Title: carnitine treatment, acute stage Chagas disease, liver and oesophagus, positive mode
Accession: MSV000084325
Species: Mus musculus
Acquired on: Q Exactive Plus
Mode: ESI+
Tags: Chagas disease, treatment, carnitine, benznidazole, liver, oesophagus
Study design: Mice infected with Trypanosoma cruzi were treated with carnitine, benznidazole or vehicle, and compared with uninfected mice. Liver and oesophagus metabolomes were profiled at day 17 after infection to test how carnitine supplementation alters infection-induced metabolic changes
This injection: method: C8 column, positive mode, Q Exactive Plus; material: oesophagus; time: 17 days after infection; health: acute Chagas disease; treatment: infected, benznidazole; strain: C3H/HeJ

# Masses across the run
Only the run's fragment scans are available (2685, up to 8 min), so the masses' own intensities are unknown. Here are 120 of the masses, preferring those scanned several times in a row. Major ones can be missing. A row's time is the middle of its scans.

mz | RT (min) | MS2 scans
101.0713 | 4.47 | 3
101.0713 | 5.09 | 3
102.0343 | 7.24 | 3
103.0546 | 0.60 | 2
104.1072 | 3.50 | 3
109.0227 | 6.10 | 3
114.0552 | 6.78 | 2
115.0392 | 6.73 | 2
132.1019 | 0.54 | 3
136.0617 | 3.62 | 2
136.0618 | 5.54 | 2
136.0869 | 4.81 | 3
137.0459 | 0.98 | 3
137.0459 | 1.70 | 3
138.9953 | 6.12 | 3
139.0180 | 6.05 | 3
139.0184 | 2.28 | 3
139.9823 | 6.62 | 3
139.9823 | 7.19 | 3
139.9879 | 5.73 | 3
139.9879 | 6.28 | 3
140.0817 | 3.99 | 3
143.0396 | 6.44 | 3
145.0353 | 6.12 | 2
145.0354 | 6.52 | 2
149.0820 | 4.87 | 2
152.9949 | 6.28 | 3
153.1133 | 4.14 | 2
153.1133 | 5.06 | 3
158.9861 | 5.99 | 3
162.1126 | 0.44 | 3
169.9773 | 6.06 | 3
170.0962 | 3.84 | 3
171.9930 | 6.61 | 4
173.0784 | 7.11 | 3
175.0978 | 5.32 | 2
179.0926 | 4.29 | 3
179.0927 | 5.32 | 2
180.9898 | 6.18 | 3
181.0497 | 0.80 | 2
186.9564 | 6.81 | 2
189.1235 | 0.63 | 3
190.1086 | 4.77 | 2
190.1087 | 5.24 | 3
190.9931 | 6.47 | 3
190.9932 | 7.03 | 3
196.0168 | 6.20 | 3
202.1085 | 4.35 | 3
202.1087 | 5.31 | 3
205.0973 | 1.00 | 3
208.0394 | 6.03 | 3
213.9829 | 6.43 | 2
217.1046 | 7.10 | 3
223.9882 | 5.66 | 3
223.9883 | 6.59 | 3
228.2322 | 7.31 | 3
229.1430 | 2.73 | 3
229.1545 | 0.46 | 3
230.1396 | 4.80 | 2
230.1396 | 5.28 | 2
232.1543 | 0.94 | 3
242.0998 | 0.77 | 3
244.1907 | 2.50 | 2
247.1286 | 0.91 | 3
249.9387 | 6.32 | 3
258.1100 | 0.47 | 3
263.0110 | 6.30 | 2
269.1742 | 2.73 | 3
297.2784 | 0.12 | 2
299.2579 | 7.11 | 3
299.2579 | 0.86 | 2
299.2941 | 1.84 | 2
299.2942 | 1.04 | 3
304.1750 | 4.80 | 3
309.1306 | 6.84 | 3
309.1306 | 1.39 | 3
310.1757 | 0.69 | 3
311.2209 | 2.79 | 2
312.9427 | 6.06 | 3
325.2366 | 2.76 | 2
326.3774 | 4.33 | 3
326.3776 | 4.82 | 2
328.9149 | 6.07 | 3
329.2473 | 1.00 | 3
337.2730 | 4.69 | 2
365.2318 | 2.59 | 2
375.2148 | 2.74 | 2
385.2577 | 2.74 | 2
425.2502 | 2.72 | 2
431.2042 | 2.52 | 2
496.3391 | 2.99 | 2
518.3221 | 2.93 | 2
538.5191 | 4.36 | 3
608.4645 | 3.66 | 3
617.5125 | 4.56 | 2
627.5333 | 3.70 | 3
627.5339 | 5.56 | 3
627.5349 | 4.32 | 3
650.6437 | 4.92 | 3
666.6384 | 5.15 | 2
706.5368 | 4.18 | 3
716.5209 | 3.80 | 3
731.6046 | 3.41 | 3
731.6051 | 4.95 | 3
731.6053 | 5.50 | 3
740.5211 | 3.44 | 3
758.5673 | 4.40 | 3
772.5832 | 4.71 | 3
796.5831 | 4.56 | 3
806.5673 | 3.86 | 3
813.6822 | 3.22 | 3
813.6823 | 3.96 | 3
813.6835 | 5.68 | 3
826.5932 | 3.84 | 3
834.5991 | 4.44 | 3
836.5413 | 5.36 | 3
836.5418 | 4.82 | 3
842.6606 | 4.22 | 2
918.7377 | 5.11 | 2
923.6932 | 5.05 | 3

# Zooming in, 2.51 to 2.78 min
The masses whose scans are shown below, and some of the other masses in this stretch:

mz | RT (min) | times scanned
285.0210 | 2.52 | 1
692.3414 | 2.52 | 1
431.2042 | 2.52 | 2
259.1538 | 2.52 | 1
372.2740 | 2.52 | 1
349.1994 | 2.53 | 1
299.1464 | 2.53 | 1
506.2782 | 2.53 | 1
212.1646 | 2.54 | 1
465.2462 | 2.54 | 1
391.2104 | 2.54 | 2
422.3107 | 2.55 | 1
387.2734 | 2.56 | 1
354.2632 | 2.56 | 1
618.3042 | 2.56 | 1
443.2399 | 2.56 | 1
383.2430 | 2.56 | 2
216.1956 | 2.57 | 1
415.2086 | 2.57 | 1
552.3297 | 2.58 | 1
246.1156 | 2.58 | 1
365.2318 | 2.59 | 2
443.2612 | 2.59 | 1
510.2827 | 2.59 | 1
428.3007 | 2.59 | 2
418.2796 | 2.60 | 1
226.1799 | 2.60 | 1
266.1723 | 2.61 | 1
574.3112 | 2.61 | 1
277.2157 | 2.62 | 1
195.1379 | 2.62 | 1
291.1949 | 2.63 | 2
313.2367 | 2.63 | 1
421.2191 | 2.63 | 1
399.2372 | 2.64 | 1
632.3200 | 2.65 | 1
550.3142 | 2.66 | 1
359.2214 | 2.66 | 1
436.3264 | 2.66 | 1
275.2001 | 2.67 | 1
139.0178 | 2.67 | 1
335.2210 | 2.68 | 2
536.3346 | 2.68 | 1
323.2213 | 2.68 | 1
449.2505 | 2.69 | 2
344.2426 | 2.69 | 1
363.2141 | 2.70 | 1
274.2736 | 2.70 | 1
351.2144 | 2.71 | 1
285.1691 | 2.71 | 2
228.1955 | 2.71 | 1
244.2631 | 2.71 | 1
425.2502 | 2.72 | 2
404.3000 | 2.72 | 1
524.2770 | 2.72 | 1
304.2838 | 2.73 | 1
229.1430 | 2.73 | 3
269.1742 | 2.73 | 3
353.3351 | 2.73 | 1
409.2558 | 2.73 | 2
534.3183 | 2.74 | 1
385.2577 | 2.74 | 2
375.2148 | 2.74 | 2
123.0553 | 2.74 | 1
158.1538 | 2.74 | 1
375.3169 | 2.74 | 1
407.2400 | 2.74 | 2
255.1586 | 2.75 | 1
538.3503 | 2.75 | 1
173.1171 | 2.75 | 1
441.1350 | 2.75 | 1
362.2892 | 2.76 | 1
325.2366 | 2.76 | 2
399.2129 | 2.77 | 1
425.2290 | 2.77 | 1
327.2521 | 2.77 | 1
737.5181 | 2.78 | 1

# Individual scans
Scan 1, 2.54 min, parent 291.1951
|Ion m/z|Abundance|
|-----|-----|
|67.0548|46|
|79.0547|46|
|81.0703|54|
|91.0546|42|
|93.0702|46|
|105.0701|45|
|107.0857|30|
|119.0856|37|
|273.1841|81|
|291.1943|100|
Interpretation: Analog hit: FA 18:2;O3 | [M+H-2H2O]+ | delta -2.0157 | -H2. Ion formula C18H27O3+. The scaffold is a hypothesis.
Peaks: 291.1943 C18H27O3+ (precursor); 273.1841 C18H25O2+ (loss of H2O); 119.0856 C9H11+; 107.0857 C8H11+; 105.0701 C8H9+; 93.0702 C7H9+; 91.0546 C7H7+; 81.0703 C6H9+; 79.0547 C6H7+; 67.0548 C5H7+

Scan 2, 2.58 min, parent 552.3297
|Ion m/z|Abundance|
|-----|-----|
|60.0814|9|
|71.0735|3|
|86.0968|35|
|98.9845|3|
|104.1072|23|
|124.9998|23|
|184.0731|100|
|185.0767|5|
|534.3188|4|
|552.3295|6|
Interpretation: A weak lead: LPC 18:2;O2, C26H50NO9P, [M+H]+. Confidence 0.90.
Peaks: 552.3295 C26H51NO9P+ (precursor); 534.3188 C26H49NO8P+ (loss of H2O); 184.0731 C5H15NO4P+; 124.9998 C2H6O4P+; 104.1072 C5H14NO+; 86.0968 C5H12N+; 60.0814 C3H10N+

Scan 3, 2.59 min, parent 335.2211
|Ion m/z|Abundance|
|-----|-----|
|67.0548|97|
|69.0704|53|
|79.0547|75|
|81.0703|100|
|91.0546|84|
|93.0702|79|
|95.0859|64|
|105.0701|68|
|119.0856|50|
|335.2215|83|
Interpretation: C20H31O4+; most likely C20H30O4 as [M+H]+. No structure assigned. Confidence 0.74.
Peaks: 335.2215 C20H31O4+ (precursor); 119.0856 C9H11+; 105.0701 C8H9+; 95.0859 C7H11+; 93.0702 C7H9+; 91.0546 C7H7+; 81.0703 C6H9+; 79.0547 C6H7+; 69.0704 C5H9+; 67.0548 C5H7+

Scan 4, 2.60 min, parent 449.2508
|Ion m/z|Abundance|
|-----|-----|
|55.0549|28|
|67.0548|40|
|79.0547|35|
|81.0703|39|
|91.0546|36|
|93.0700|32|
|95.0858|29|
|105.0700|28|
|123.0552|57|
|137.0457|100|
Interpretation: Small ions: 105.0700 C8H9+, 95.0858 C7H11+, 93.0700 C7H9+, 91.0546 C7H7+, 81.0703 C6H9+, 79.0547 C6H7+, 67.0548 C5H7+, 55.0549 C4H7+. Possible markers: 91.0546 (benzyl or tropylium).

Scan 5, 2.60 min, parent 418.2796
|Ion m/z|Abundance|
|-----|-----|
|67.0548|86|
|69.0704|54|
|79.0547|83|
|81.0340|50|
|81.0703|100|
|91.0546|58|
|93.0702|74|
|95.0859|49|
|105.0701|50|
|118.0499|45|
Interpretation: The ion is C21H40NO7+. Confidence 0.99.
Peaks: 105.0701 C8H9+; 95.0859 C7H11+; 93.0702 C7H9+; 91.0546 C7H7+; 81.0703 C6H9+; 81.0340 C5H5O+; 79.0547 C6H7+; 69.0704 C5H9+; 67.0548 C5H7+

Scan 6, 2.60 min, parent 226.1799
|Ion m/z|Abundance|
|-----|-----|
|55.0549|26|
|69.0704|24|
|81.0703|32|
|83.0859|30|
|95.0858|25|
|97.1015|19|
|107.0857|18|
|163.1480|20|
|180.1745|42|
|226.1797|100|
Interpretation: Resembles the [M+H-H2O]+ spectrum of FA 13:1;O2 (m/z 227.1642); the precursor differs by +HN -O. That gives C13H24NO2+. Reads as O replaced by NH (such as acid to amide). Treat the relationship as a lead only.
Peaks: 226.1797 C13H24NO2+ (precursor); 180.1745 C12H22N+ (loss of CH2O2); 163.1480 C12H19+ (loss of CH5NO2); 107.0857 C8H11+; 97.1015 C7H13+; 95.0858 C7H11+; 83.0859 C6H11+; 81.0703 C6H9+; 69.0704 C5H9+; 55.0549 C4H7+

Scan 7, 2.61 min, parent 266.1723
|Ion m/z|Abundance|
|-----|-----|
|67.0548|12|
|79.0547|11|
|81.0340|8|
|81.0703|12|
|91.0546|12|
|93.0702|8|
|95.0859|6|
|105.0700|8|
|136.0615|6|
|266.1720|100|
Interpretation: The ion is C13H25NNaO3+. Another ion of the same compound would help confirm this. Confidence 0.97.
Peaks: 266.1720 C13H25NNaO3+ (precursor); 105.0700 C8H9+; 95.0859 C7H11+; 93.0702 C7H9+; 91.0546 C7H7+; 81.0703 C6H9+; 81.0340 C5H5O+; 79.0547 C6H7+; 67.0548 C5H7+

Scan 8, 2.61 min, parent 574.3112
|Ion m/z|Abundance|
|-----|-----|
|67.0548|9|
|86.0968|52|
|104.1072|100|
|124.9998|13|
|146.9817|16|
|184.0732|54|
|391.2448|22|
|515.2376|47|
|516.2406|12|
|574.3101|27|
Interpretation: Appears at about the same time as scan 2, and together they fit one molecule, C26H50NO9P, as [M+H]+ there and [M+Na]+ here. A weak lead: LPC 18:2;O2, C26H50NO9P, [M+Na]+. A better scan would help confirm this. Confidence 0.74.
Peaks: 574.3101 C26H50NNaO9P+ (precursor); 515.2376 C23H41NaO9P+ (loss of C3H9N); 391.2448 C21H36NaO5+; 146.9817 C2H5NaO4P+; 104.1072 C5H14NO+; 86.0968 C5H12N+; 67.0548 C5H7+

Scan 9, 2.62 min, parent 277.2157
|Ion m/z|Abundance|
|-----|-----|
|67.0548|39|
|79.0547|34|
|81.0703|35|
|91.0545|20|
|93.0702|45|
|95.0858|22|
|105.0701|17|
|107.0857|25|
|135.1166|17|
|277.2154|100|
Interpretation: The ion is C18H29O2+. Confidence 1.00.
Peaks: 277.2154 C18H29O2+ (precursor); 135.1166 C10H15+; 107.0857 C8H11+; 105.0701 C8H9+; 95.0858 C7H11+; 93.0702 C7H9+; 91.0545 C7H7+; 81.0703 C6H9+; 79.0547 C6H7+; 67.0548 C5H7+

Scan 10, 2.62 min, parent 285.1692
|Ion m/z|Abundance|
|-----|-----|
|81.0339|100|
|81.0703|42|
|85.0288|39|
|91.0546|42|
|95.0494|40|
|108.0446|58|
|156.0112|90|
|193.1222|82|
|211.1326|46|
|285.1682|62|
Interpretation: Small ions: 95.0494 C6H7O+, 91.0546 C7H7+, 85.0288 C4H5O2+, 81.0703 C6H9+, 81.0339 C5H5O+. Possible markers: 91.0546 (benzyl or tropylium).

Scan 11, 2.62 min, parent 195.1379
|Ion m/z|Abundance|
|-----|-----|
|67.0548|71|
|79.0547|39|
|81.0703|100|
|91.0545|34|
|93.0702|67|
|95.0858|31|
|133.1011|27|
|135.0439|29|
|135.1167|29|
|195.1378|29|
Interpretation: The ion is C12H19O2+. Confidence 1.00.
Peaks: 195.1378 C12H19O2+ (precursor); 135.1167 C10H15+ (loss of C2H4O2); 133.1011 C10H13+ (loss of C2H6O2); 95.0858 C7H11+; 93.0702 C7H9+; 91.0545 C7H7+; 81.0703 C6H9+; 79.0547 C6H7+; 67.0548 C5H7+

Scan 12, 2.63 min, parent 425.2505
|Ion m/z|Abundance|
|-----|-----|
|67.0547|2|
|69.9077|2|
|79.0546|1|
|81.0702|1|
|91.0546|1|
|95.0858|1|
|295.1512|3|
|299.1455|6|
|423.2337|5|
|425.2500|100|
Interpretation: C21H38NaO7+; most likely C21H38O7 as [M+Na]+. No structure assigned. Confidence 0.84.
Peaks: 425.2500 C21H38NaO7+ (precursor); 299.1455 C13H24NaO6+; 295.1512 C14H24NaO5+; 95.0858 C7H11+; 91.0546 C7H7+; 81.0702 C6H9+; 79.0546 C6H7+; 67.0547 C5H7+

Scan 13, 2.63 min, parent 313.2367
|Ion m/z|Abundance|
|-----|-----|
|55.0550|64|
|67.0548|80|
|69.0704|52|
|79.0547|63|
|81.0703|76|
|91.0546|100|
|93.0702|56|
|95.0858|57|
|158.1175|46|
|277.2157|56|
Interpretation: The ion is C18H33O4+. Confidence 1.00.
Peaks: 277.2157 C18H29O2+ (loss of 2 H2O); 95.0858 C7H11+; 93.0702 C7H9+; 91.0546 C7H7+; 81.0703 C6H9+; 79.0547 C6H7+; 69.0704 C5H9+; 67.0548 C5H7+; 55.0550 C4H7+

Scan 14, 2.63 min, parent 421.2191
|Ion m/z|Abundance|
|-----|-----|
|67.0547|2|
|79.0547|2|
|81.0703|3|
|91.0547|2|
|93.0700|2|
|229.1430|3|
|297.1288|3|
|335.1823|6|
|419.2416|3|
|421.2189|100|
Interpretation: C21H34NaO7+; most likely C21H34O7 as [M+Na]+. No structure assigned. Confidence 0.89.
Peaks: 421.2189 C21H34NaO7+ (precursor); 335.1823 C17H28NaO5+ (loss of C4H6O2); 229.1430 C12H21O4+; 93.0700 C7H9+; 91.0547 C7H7+; 81.0703 C6H9+; 79.0547 C6H7+; 67.0547 C5H7+

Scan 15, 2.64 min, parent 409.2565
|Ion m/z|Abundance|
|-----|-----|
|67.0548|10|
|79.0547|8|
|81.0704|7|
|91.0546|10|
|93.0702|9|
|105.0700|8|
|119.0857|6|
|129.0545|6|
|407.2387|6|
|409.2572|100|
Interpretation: Tentative composition C21H38NaO6+. Another ion of the same compound would help confirm this. Confidence 0.58.
Peaks: 409.2572 C21H38NaO6+ (precursor); 129.0545 C6H9O3+; 119.0857 C9H11+; 105.0700 C8H9+; 93.0702 C7H9+; 91.0546 C7H7+; 81.0704 C6H9+; 79.0547 C6H7+; 67.0548 C5H7+

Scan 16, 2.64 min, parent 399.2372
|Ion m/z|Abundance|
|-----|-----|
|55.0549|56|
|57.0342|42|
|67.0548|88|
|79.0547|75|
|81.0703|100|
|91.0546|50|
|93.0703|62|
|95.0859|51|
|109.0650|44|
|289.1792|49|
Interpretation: Appears at about the same time as scan 14, and the two masses fit one molecule, C21H34O7, as [M+Na]+ there and [M+H]+ here. That would make the ion C21H35O7+.
Peaks: 289.1792 C18H25O3+; 109.0650 C7H9O+; 95.0859 C7H11+; 93.0703 C7H9+; 91.0546 C7H7+; 81.0703 C6H9+; 79.0547 C6H7+; 67.0548 C5H7+; 57.0342 C3H5O+; 55.0549 C4H7+

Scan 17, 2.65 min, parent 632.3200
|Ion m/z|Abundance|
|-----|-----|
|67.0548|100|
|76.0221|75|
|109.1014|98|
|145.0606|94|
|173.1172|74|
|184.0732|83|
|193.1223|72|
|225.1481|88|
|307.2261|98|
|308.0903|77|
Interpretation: Small ions: 145.0606 C5H9N2O3+, 109.1014 C8H13+, 67.0548 C5H7+.

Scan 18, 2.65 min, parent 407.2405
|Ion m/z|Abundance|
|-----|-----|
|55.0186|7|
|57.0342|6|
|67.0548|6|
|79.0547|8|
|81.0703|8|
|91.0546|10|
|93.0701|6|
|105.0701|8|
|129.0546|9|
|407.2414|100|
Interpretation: Tentative composition C21H36NaO6+. Confidence 0.80.
Peaks: 407.2414 C21H36NaO6+ (precursor); 129.0546 C6H9O3+; 105.0701 C8H9+; 93.0701 C7H9+; 91.0546 C7H7+; 81.0703 C6H9+; 79.0547 C6H7+; 67.0548 C5H7+; 57.0342 C3H5O+; 55.0186 C3H3O+

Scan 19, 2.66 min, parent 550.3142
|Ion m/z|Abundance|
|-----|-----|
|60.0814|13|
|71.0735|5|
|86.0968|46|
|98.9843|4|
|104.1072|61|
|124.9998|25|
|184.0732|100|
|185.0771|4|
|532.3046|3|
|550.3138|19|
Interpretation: The ion is C26H49NO9P+. Confidence 0.93. Class: Glycerophospholipids.
Peaks: 550.3138 C26H49NO9P+ (precursor); 184.0732 C5H15NO4P+; 124.9998 C2H6O4P+; 104.1072 C5H14NO+; 86.0968 C5H12N+; 60.0814 C3H10N+

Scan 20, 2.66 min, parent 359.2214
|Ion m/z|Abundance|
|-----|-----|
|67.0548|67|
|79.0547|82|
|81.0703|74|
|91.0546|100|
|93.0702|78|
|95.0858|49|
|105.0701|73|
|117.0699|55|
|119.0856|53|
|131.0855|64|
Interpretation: The ion is C22H31O4+. Confidence 1.00.
Peaks: 131.0855 C10H11+; 119.0856 C9H11+; 117.0699 C9H9+; 105.0701 C8H9+; 95.0858 C7H11+; 93.0702 C7H9+; 91.0546 C7H7+; 81.0703 C6H9+; 79.0547 C6H7+; 67.0548 C5H7+

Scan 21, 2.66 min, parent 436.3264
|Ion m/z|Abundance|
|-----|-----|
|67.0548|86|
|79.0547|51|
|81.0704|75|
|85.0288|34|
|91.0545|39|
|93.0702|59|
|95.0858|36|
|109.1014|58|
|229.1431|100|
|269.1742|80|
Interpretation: C22H46NO7+; most likely C22H42O7 as [M+NH4]+. No structure assigned. Confidence 0.86.
Peaks: 229.1431 C12H21O4+; 109.1014 C8H13+; 95.0858 C7H11+; 93.0702 C7H9+; 91.0545 C7H7+; 85.0288 C4H5O2+; 81.0704 C6H9+; 79.0547 C6H7+; 67.0548 C5H7+

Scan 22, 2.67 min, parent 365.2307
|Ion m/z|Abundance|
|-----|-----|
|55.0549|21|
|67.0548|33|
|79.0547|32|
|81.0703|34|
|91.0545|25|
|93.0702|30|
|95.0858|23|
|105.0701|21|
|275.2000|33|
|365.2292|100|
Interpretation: Tentative formulas, best first: C21H33O5+, score 0.66. Under C21H33O5+: assigned product ions: 275.2000 C18H27O2+, 105.0701 C8H9+, 95.0858 C7H11+, 93.0702 C7H9+, 91.0545 C7H7+, 81.0703 C6H9+, 79.0547 C6H7+, 67.0548 C5H7+, 55.0549 C4H7+.

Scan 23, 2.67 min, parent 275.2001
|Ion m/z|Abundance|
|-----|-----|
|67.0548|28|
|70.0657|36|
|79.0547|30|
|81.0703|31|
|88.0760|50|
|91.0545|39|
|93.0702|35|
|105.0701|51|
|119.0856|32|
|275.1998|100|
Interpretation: Small ions: 119.0856 C9H11+, 105.0701 C8H9+, 93.0702 C7H9+, 91.0545 C7H7+, 81.0703 C6H9+, 79.0547 C6H7+, 70.0657 C4H8N+, 67.0548 C5H7+. Possible markers: 91.0545 (benzyl or tropylium), 70.0657 (proline immonium).

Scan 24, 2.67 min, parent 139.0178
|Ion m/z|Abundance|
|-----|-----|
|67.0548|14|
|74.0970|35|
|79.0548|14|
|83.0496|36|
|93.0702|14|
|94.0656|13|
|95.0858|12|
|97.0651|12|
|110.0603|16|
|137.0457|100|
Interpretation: Unknown.

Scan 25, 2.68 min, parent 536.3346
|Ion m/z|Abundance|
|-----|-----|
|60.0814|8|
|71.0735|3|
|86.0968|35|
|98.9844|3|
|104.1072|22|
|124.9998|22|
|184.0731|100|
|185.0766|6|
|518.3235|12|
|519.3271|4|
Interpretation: C26H51NO8P+; most likely C26H50NO8P as [M+H]+. No structure assigned. Confidence 0.99. Class: Glycerophospholipids.
Peaks: 518.3235 C26H49NO7P+ (loss of H2O); 184.0731 C5H15NO4P+; 124.9998 C2H6O4P+; 104.1072 C5H14NO+; 86.0968 C5H12N+; 60.0814 C3H10N+

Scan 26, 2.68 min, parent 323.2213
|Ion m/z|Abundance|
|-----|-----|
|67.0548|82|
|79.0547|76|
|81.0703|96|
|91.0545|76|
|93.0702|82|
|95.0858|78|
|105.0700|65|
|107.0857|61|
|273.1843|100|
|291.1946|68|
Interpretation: The ion is C19H31O4+. Confidence 1.00.
Peaks: 291.1946 C18H27O3+ (loss of CH4O); 273.1843 C18H25O2+; 107.0857 C8H11+; 105.0700 C8H9+; 95.0858 C7H11+; 93.0702 C7H9+; 91.0545 C7H7+; 81.0703 C6H9+; 79.0547 C6H7+; 67.0548 C5H7+

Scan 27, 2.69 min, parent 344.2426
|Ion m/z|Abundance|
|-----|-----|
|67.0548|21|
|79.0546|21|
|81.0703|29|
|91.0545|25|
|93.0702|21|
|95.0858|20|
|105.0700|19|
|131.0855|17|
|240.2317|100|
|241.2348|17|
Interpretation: The ion is C18H34NO5+. Confidence 1.00.
Peaks: 240.2317 C15H30NO+; 131.0855 C10H11+; 105.0700 C8H9+; 95.0858 C7H11+; 93.0702 C7H9+; 91.0545 C7H7+; 81.0703 C6H9+; 79.0546 C6H7+; 67.0548 C5H7+

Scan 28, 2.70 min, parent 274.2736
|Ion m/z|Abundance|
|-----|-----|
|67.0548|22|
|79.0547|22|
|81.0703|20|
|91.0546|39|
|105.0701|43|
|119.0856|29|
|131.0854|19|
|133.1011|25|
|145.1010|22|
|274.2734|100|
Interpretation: The ion is C16H36NO2+. A better scan would help confirm this.

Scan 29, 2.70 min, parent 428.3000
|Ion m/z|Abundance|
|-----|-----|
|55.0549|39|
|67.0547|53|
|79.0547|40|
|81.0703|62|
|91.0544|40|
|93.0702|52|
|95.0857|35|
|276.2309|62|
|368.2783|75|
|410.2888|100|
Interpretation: The ion is C23H42NO6+. Confidence 0.96.
Peaks: 410.2888 C23H40NO5+ (loss of H2O); 368.2783 C21H38NO4+ (loss of C2H4O2); 95.0857 C7H11+; 93.0702 C7H9+; 91.0544 C7H7+; 81.0703 C6H9+; 79.0547 C6H7+; 67.0547 C5H7+; 55.0549 C4H7+

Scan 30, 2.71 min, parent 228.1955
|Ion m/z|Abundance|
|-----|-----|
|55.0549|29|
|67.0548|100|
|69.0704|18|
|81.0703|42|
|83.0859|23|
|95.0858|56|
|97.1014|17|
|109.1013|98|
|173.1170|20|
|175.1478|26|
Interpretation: The ion is C13H26NO2+. Confidence 1.00.
Peaks: 175.1478 C13H19+ (loss of 2 H2O + NH3); 109.1013 C8H13+; 97.1014 C7H13+; 95.0858 C7H11+; 83.0859 C6H11+; 81.0703 C6H9+; 69.0704 C5H9+; 67.0548 C5H7+; 55.0549 C4H7+

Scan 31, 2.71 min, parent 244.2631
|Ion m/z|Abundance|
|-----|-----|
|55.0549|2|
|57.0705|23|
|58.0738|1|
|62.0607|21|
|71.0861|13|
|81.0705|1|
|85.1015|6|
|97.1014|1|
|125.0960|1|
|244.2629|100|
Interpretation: The ion is C15H34NO+. Confidence 1.00.
Peaks: 244.2629 C15H34NO+ (precursor); 97.1014 C7H13+; 85.1015 C6H13+; 81.0705 C6H9+; 71.0861 C5H11+; 62.0607 C2H8NO+; 57.0705 C4H9+; 55.0549 C4H7+

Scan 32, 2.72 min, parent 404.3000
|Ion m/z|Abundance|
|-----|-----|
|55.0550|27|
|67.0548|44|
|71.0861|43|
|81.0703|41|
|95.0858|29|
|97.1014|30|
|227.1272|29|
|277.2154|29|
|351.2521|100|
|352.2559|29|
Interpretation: C21H42NO6+; most likely C21H38O6 as [M+NH4]+. No structure assigned. Confidence 0.95.
Peaks: 351.2521 C21H35O4+ (loss of 2 H2O + NH3); 277.2154 C18H29O2+; 97.1014 C7H13+; 95.0858 C7H11+; 81.0703 C6H9+; 71.0861 C5H11+; 67.0548 C5H7+; 55.0550 C4H7+

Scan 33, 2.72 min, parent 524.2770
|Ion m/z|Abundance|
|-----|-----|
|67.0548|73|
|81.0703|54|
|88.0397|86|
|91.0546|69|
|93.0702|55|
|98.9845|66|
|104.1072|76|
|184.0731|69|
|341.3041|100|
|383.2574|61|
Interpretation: Tentative formulas, best first: C27H43NO7P+, score 0.65. Top candidate: [M+H]+ of C27H42NO7P. Under C27H43NO7P+: fragment formulas: 184.0731 C5H15NO4P+, 104.1072 C5H14NO+, 98.9845 H4O4P+, 93.0702 C7H9+, 91.0546 C7H7+, 88.0397 C3H6NO2+, 81.0703 C6H9+, 67.0548 C5H7+.

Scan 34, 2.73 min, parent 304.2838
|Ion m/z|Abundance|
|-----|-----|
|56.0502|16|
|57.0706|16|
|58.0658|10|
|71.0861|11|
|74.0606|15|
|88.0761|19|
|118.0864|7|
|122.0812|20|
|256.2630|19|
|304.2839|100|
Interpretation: [M+H]+ of C17H37NO3; a weak lead is N,N-bis(2-hydroxyethyl)tridecan-1-amine oxide, CCCCCCCCCCCCC[N+]([O-])(CCO)CCO or something close to it. Confidence 0.60.
Peaks: 304.2839 C17H38NO3+ (precursor); 256.2630 C16H34NO+ (loss of CH4O2); 122.0812 C4H12NO3+; 118.0864 C5H12NO2+; 88.0761 C4H10NO+; 74.0606 C3H8NO+; 71.0861 C5H11+; 58.0658 C3H8N+; 57.0706 C4H9+; 56.0502 C3H6N+

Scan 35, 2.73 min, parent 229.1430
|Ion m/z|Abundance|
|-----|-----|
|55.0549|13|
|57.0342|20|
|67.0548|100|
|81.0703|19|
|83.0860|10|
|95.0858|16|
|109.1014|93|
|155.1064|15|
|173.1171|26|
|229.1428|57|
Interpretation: C12H21O4+; most likely C12H20O4 as [M+H]+. No structure assigned. Confidence 0.95.
Peaks: 229.1428 C12H21O4+ (precursor); 173.1171 C9H17O3+ (loss of C3H4O); 155.1064 C9H15O2+ (loss of C3H6O2); 109.1014 C8H13+; 95.0858 C7H11+; 83.0860 C6H11+; 81.0703 C6H9+; 67.0548 C5H7+; 57.0342 C3H5O+; 55.0549 C4H7+

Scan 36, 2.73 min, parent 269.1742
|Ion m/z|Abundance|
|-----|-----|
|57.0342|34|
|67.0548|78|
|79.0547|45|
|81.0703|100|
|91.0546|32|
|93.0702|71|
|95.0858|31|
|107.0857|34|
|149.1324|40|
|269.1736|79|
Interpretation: The ion is C15H25O4+. Confidence 1.00.
Peaks: 269.1736 C15H25O4+ (precursor); 149.1324 C11H17+; 107.0857 C8H11+; 95.0858 C7H11+; 93.0702 C7H9+; 91.0546 C7H7+; 81.0703 C6H9+; 79.0547 C6H7+; 67.0548 C5H7+; 57.0342 C3H5O+

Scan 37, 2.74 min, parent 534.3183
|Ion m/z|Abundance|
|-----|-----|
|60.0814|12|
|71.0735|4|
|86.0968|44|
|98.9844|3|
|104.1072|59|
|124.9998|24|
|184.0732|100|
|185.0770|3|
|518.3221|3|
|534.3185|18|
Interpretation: Likely the lipid PC 18:2 (C26H48NO8P, [M+H]+). Confidence 0.71.
Peaks: 534.3185 C26H49NO8P+ (precursor); 184.0732 C5H15NO4P+; 124.9998 C2H6O4P+; 104.1072 C5H14NO+; 86.0968 C5H12N+; 60.0814 C3H10N+

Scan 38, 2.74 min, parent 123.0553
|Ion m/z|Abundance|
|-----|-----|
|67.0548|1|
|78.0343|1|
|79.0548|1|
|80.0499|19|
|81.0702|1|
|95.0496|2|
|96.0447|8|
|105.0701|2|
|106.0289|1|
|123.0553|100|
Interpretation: C6H6N2O, seen as [M+H]+. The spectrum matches Nicotinamide, c1(C(N)=O)cccnc1 (MSI level 2). Could also be Isonicotinamide (NC(=O)c1ccncc1). Belongs to Organoheterocyclic compounds / Pyridines and derivatives.
Peaks: 123.0553 C6H7N2O+ (precursor); 106.0289 C6H4NO+ (loss of NH3); 96.0447 C5H6NO+ (loss of HCN); 80.0499 C5H6N+ (loss of HNCO); 78.0343 C5H4N+ (loss of CH3NO)

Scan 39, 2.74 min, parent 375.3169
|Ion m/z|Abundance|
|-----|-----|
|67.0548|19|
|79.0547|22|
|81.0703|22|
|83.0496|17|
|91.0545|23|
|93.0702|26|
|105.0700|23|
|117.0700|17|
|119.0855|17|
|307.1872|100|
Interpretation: Small ions: 119.0855 C9H11+, 117.0700 C9H9+, 105.0700 C8H9+, 93.0702 C7H9+, 91.0545 C7H7+, 83.0496 C5H7O+, 81.0703 C6H9+, 79.0547 C6H7+, 67.0548 C5H7+. Possible markers: 91.0545 (benzyl or tropylium).

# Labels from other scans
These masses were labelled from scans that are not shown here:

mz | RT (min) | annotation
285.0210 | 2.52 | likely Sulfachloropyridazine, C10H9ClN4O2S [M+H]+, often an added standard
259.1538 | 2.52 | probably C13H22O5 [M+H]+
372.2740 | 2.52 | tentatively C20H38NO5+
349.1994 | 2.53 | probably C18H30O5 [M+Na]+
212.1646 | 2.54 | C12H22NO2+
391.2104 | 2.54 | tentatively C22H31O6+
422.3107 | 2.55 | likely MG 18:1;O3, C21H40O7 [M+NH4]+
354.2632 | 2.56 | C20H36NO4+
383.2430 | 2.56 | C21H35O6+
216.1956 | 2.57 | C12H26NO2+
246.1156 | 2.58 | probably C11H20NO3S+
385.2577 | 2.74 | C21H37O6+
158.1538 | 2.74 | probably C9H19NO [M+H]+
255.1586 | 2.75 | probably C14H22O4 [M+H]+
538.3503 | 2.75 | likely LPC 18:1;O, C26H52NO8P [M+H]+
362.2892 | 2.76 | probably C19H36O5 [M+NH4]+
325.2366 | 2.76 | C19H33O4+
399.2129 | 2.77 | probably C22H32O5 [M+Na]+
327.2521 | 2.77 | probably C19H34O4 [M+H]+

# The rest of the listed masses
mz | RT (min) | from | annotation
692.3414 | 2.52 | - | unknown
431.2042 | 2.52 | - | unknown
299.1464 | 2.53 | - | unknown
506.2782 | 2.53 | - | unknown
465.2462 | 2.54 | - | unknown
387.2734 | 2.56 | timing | probably [M+H-H2O]+ of the molecule that gives 422.3107 (likely MG 18:1;O3)
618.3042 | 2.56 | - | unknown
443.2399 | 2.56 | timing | probably [M+K]+ of the molecule that gives 422.3107 (likely MG 18:1;O3)
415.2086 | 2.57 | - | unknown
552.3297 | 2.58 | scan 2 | tentatively LPC 18:2;O2, C26H50NO9P [M+H]+
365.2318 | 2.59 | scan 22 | unknown
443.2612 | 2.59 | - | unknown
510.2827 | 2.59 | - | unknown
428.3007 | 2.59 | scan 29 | C23H42NO6+
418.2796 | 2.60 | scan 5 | C21H40NO7+
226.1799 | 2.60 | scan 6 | C13H24NO2+
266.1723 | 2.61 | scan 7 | probably C13H25NNaO3+
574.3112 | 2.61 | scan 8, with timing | probably [M+Na]+ of the molecule that gives 552.3297 (tentatively LPC 18:2;O2)
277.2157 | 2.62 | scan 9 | C18H29O2+
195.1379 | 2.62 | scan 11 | C12H19O2+
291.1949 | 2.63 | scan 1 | C18H27O3+
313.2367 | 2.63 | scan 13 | C18H33O4+
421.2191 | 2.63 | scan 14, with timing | probably [M+Na]+ of the molecule that gives 399.2372 (C21H34O7)
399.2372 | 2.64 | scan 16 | probably C21H34O7 [M+H]+
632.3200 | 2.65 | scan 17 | unknown
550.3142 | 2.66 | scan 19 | C26H49NO9P+
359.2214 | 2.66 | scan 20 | C22H31O4+
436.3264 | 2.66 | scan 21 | probably C22H42O7 [M+NH4]+
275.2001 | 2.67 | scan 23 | unknown
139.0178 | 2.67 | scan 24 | unknown
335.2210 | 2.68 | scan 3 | probably C20H30O4 [M+H]+
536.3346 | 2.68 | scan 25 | probably C26H50NO8P [M+H]+
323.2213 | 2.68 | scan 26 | C19H31O4+
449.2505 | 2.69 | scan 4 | unknown
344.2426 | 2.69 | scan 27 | C18H34NO5+
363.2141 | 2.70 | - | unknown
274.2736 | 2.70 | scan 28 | probably C16H36NO2+
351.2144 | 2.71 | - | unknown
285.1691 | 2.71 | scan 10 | unknown
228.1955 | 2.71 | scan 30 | C13H26NO2+
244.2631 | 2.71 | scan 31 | C15H34NO+
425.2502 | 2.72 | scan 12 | probably C21H38O7 [M+Na]+
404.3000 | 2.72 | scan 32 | probably C21H38O6 [M+NH4]+
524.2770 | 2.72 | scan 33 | unknown
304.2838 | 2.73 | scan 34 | tentatively N,N-bis(2-hydroxyethyl)tridecan-1-amine oxide or an isomer, C17H37NO3 [M+H]+, usually a lab contaminant
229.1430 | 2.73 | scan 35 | probably C12H20O4 [M+H]+
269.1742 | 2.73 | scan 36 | C15H25O4+
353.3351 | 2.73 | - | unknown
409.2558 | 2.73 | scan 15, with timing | probably [M+Na]+ of the molecule that gives 404.3000 (C21H38O6)
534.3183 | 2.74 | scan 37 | likely PC 18:2, C26H48NO8P [M+H]+
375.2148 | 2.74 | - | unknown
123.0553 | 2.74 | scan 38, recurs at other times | putatively Nicotinamide or an isomer, C6H6N2O [M+H]+ (perhaps background, or a peak's tail)
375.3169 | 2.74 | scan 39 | unknown
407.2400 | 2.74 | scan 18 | tentatively C21H36NaO6+
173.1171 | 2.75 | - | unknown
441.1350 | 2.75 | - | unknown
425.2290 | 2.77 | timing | probably [M+K]+ of the molecule that gives 404.3000 (C21H38O6)
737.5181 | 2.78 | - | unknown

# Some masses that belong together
- At 2.55 min, 3 masses probably come from one molecule, likely MG 18:1;O3 (C21H40O7): 422.3107 [M+NH4]+, 443.2399 [M+K]+ and 387.2734 [M+H-H2O]+.
- At 2.58 min, 2 masses probably come from one molecule, tentatively LPC 18:2;O2 (C26H50NO9P): 552.3297 [M+H]+ and 574.3112 [M+Na]+.
- At 2.64 min, 2 masses probably come from one molecule, C21H34O7: 399.2372 [M+H]+ and 421.2191 [M+Na]+.
- At 2.72 min, 3 masses probably come from one molecule, C21H38O6: 404.3000 [M+NH4]+, 409.2558 [M+Na]+ and 425.2290 [M+K]+.